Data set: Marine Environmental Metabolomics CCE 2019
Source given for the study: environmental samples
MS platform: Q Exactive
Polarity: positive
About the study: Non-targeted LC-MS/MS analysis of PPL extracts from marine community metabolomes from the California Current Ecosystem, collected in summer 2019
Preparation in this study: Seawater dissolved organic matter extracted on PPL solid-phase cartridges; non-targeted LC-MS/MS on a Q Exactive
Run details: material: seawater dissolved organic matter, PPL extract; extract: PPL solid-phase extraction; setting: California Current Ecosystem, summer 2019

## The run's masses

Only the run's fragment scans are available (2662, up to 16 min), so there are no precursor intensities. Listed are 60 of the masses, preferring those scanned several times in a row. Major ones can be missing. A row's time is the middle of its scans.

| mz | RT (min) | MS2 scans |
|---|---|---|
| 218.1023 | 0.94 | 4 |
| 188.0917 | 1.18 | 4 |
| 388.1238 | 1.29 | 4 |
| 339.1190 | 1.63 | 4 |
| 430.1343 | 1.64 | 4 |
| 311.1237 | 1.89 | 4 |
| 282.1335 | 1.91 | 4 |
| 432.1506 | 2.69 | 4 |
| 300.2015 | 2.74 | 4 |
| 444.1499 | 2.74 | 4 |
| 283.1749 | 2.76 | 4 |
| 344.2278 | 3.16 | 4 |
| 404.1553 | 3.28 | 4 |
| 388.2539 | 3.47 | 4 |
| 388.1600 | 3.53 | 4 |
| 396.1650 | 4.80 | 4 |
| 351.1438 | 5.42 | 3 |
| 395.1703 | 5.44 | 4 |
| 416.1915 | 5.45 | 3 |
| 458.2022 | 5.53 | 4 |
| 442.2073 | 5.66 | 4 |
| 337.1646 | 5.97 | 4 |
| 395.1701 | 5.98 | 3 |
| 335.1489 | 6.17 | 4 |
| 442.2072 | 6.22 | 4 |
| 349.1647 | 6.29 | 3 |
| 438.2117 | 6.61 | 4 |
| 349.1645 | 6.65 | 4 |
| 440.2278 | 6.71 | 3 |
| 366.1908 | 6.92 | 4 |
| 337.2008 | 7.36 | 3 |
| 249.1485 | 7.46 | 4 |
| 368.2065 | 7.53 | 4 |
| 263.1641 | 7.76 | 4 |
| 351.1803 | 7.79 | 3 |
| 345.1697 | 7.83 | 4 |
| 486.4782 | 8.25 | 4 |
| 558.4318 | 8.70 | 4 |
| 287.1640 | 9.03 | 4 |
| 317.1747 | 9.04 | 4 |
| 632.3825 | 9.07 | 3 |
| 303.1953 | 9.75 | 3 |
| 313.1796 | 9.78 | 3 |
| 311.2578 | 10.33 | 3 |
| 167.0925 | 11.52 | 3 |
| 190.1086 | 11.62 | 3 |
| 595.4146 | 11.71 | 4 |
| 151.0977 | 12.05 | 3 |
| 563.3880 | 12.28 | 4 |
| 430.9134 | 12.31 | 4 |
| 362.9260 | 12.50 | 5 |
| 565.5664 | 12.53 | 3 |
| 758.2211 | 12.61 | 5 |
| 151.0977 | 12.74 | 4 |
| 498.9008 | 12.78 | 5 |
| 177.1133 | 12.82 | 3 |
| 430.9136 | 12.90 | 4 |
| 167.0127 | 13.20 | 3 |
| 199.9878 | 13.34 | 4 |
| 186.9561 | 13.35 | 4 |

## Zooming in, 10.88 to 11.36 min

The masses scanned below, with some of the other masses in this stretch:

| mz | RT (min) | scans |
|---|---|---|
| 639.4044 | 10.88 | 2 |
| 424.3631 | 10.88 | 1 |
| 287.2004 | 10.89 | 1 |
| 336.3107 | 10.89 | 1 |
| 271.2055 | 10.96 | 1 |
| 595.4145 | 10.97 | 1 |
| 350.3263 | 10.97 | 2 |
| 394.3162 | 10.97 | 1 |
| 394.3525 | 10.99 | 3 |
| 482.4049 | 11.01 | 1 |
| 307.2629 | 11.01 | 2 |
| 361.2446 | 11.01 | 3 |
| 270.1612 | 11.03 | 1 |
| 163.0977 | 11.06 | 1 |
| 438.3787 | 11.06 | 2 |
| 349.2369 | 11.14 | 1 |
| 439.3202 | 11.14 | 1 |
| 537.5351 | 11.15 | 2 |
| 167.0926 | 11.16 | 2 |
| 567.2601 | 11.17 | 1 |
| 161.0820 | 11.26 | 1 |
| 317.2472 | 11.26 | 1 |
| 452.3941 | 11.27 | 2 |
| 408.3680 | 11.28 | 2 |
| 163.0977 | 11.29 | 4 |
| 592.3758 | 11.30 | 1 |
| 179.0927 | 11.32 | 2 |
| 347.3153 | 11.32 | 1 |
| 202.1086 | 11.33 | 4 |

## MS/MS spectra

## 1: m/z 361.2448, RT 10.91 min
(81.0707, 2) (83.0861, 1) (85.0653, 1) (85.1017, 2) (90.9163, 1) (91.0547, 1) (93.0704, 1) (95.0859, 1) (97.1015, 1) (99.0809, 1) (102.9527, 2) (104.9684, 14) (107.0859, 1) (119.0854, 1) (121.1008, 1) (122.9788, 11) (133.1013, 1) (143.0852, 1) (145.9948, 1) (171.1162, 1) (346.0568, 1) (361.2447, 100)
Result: By mass alone: 119.0854 C9H11+, 107.0859 C8H11+, 99.0809 C6H11O+, 95.0859 C7H11+, 93.0704 C7H9+, 91.0547 C7H7+, 85.1017 C6H13+, 85.0653 C5H9O+. Formula: undetermined. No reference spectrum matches.

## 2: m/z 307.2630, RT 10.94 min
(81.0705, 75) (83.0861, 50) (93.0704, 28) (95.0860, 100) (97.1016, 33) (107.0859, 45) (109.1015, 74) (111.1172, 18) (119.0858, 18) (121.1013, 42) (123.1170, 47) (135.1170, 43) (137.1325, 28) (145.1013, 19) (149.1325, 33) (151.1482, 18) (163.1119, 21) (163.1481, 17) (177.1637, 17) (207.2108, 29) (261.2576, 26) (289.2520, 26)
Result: The ion is C20H35O2+. Estimated probability 1.00.
Peaks: 261.2576: C19H33+ (loss of CH2O2); 207.2108: C15H27+; 177.1637: C13H21+; 163.1481: C12H19+; 163.1119: C11H15O+; 151.1482: C11H19+; 149.1325: C11H17+; 137.1325: C10H17+; 135.1170: C10H15+; 123.1170: C9H15+; 119.0858: C9H11+; 111.1172: C8H15+; 109.1015: C8H13+; 107.0859: C8H11+; 97.1016: C7H13+; 95.0860: C7H11+; 93.0704: C7H9+; 83.0861: C6H11+; 81.0705: C6H9+

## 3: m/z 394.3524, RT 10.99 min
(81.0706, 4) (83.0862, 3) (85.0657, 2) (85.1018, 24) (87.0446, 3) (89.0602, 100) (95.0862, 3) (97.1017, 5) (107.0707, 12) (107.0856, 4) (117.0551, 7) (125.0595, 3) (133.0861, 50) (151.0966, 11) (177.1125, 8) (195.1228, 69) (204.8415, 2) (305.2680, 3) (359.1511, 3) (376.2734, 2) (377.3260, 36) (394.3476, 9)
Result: Likely formula C21H44O5 ([M+NH4]+, ion C21H48NO5+). Estimated probability 0.94. Class: Organooxygen compounds.
Chance of each structure for C21H44O5 [M+NH4]+: 2-[2-[2-(2-tridecoxyethoxy)ethoxy]ethoxy]ethanol, CCCCCCCCCCCCCOCCOCCOCCOCCO 13%; 2-[2-[2-(2-tridecan-7-yloxyethoxy)ethoxy]ethoxy]ethanol, CCCCCCC(CCCCCC)OCCOCCOCCOCCO 6%; CCCCCCCCCCCC(C)OCCOCCOCCOCCO (in silico) 4%; none of these 77%
Peaks: 195.1228: C8H19O5+; 151.0966: C6H15O4+; 117.0551: C5H9O3+; 107.0707: C4H11O3+; 97.1017: C7H13+; 85.1018: C6H13+; 81.0706: C6H9+

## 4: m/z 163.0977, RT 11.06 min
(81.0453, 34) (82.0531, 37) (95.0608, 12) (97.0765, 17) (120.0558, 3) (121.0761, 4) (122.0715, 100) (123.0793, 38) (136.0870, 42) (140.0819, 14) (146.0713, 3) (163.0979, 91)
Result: The ion is C8H11N4+. Estimated probability 1.00.
Peaks: 163.0979: precursor; 136.0870: C7H10N3+ (loss of HCN); 123.0793: C6H9N3+•; 122.0715: C6H8N3+ (loss of C2H3N); 97.0765: C5H9N2+ (loss of C3H2N2); 95.0608: C5H7N2+ (loss of C3H4N2); 81.0453: C4H5N2+ (loss of C4H6N2)

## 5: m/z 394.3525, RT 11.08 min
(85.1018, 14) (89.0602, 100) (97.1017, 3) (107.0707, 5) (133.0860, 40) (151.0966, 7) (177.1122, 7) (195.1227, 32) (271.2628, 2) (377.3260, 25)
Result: Likely formula C21H44O5 ([M+NH4]+, ion C21H48NO5+). Estimated probability 0.95. Class: Organooxygen compounds.
Chance of each structure for C21H44O5 [M+NH4]+: 2-[2-[2-(2-tridecoxyethoxy)ethoxy]ethoxy]ethanol, CCCCCCCCCCCCCOCCOCCOCCOCCO 13%; 2-[2-[2-(2-tridecan-7-yloxyethoxy)ethoxy]ethoxy]ethanol, CCCCCCC(CCCCCC)OCCOCCOCCOCCO 6%; CCCCCCCCCCCC(C)OCCOCCOCCOCCO (in silico) 4%; none of these 77%
Peaks: 195.1227: C8H19O5+; 151.0966: C6H15O4+; 107.0707: C4H11O3+; 85.1018: C6H13+

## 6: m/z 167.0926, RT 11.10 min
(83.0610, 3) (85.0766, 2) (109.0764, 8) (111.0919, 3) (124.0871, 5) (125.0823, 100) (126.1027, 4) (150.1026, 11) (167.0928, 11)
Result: Likely formula C7H10N4O ([M+H]+, ion C7H11N4O+). Estimated probability 0.91. Class: Organonitrogen compounds.
Chance of each structure for C7H10N4O [M+H]+: CC(=O)Nc1nc(C)nc(C)n1 (in silico) 9%; CC(=O)Nc1nnc(C)c(C)n1 (in silico) 5%; N-(4-amino-2-methylpyrimidin-5-yl)acetamide, CC(=O)Nc1cnc(C)nc1N 4%; none of these 82%
Peaks: 167.0928: precursor; 125.0823: C5H9N4+ (loss of C2H2O); 124.0871: C6H10N3+ (loss of HNCO); 109.0764: C6H9N2+ (loss of CH2N2O)

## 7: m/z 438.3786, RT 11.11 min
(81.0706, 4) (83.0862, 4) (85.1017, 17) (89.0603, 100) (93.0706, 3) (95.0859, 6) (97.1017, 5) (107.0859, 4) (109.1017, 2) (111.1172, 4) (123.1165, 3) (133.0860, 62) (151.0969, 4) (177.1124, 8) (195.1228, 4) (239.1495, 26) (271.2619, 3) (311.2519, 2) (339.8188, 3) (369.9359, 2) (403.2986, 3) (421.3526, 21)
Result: Likely formula C23H48O6 ([M+NH4]+, ion C23H52NO6+). Estimated probability 0.97. Class: Organooxygen compounds.
Peaks: 421.3526: C23H49O6+ (loss of NH3); 239.1495: C10H23O6+; 107.0859: C8H11+; 97.1017: C7H13+; 95.0859: C7H11+; 85.1017: C6H13+; 83.0862: C6H11+; 81.0706: C6H9+

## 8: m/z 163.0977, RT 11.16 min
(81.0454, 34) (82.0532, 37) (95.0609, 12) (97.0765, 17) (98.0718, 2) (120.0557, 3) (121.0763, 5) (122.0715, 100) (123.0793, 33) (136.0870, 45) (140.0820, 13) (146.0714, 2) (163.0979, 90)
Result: The ion is C8H11N4+. Estimated probability 1.00.
Peaks: 163.0979: precursor; 136.0870: C7H10N3+ (loss of HCN); 123.0793: C6H9N3+•; 122.0715: C6H8N3+ (loss of C2H3N); 121.0763: C7H9N2+ (loss of CH2N2); 97.0765: C5H9N2+ (loss of C3H2N2); 95.0609: C5H7N2+ (loss of C3H4N2); 81.0454: C4H5N2+ (loss of C4H6N2)

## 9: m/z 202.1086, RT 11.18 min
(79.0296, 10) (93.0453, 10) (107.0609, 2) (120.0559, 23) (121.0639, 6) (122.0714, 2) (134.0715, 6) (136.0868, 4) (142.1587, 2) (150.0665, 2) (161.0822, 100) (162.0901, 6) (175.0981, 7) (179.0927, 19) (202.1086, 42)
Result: The ion is C10H12N5+. Estimated probability 0.99.
Peaks: 202.1086: precursor; 175.0981: C9H11N4+ (loss of HCN); 161.0822: C8H9N4+ (loss of C2H3N); 134.0715: C7H8N3+ (loss of C3H4N2); 120.0559: C6H6N3+ (loss of C4H6N2); 93.0453: C5H5N2+; 79.0296: C4H3N2+

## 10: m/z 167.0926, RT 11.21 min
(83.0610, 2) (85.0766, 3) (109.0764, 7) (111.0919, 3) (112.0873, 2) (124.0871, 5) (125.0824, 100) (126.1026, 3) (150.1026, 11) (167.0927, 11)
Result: Likely formula C7H10N4O ([M+H]+, ion C7H11N4O+). Estimated probability 0.91. Class: Organonitrogen compounds.
Chance of each structure for C7H10N4O [M+H]+: CC(=O)Nc1nc(C)nc(C)n1 (in silico) 9%; CC(=O)Nc1nnc(C)c(C)n1 (in silico) 5%; N-(4-amino-2-methylpyrimidin-5-yl)acetamide, CC(=O)Nc1cnc(C)nc1N 4%; none of these 82%
Peaks: 167.0927: precursor; 125.0824: C5H9N4+ (loss of C2H2O); 124.0871: C6H10N3+ (loss of HNCO); 109.0764: C6H9N2+ (loss of CH2N2O)

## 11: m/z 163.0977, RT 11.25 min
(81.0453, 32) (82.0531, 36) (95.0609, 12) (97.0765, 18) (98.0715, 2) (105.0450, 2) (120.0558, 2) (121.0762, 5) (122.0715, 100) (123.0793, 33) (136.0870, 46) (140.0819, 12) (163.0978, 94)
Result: The ion is C8H11N4+. Estimated probability 1.00.
Peaks: 163.0978: precursor; 136.0870: C7H10N3+ (loss of HCN); 123.0793: C6H9N3+•; 122.0715: C6H8N3+ (loss of C2H3N); 121.0762: C7H9N2+ (loss of CH2N2); 97.0765: C5H9N2+ (loss of C3H2N2); 95.0609: C5H7N2+ (loss of C3H4N2); 81.0453: C4H5N2+ (loss of C4H6N2)

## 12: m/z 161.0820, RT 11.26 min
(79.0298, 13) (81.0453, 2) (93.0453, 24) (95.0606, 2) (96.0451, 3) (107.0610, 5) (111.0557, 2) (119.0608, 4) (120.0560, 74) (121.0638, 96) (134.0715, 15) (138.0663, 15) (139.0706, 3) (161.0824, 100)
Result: The ion is C8H9N4+. Estimated probability 1.00.
Peaks: 161.0824: precursor; 134.0715: C7H8N3+ (loss of HCN); 121.0638: C6H7N3+•; 120.0560: C6H6N3+ (loss of C2H3N); 107.0610: C6H7N2+ (loss of C2H2N2); 93.0453: C5H5N2+ (loss of C3H4N2); 79.0298: C4H3N2+ (loss of C4H6N2)

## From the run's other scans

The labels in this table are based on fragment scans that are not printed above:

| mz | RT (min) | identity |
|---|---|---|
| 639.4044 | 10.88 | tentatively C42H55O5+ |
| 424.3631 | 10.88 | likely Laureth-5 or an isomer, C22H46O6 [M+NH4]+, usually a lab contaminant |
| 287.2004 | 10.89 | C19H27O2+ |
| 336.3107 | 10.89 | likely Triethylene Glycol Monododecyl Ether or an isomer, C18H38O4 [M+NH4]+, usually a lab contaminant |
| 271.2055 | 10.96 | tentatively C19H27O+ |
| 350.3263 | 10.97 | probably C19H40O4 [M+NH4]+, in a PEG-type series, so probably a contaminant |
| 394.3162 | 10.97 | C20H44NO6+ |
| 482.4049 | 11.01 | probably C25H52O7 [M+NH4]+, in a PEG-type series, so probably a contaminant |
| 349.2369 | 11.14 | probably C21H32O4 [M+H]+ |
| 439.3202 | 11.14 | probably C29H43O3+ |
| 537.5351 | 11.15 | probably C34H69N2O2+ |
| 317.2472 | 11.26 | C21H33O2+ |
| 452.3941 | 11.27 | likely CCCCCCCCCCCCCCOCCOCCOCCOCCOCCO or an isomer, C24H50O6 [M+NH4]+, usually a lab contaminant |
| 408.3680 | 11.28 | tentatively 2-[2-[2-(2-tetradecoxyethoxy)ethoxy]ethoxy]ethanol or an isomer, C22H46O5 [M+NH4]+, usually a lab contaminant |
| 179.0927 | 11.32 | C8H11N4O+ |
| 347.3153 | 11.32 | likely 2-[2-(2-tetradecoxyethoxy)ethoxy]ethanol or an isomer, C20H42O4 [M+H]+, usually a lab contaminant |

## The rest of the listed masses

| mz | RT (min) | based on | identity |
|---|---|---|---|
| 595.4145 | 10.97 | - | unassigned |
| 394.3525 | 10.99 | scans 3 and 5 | probably C21H44O5 [M+NH4]+, in a PEG-type series, so probably a contaminant |
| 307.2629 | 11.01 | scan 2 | C20H35O2+ |
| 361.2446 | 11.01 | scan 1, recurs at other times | unassigned (perhaps background, or a peak's tail) |
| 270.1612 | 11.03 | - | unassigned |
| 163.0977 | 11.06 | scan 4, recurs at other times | C8H11N4+ (perhaps background, or a peak's tail) |
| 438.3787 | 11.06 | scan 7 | probably C23H48O6 [M+NH4]+, in a PEG-type series, so probably a contaminant |
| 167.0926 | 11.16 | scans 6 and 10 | probably C7H10N4O [M+H]+ |
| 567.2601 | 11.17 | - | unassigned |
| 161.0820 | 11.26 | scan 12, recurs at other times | C8H9N4+ (perhaps background, or a peak's tail) |
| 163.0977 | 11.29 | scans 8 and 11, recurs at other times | C8H11N4+ (perhaps background, or a peak's tail) |
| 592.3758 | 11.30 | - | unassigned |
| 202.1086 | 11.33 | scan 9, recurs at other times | C10H12N5+ (perhaps background, or a peak's tail) |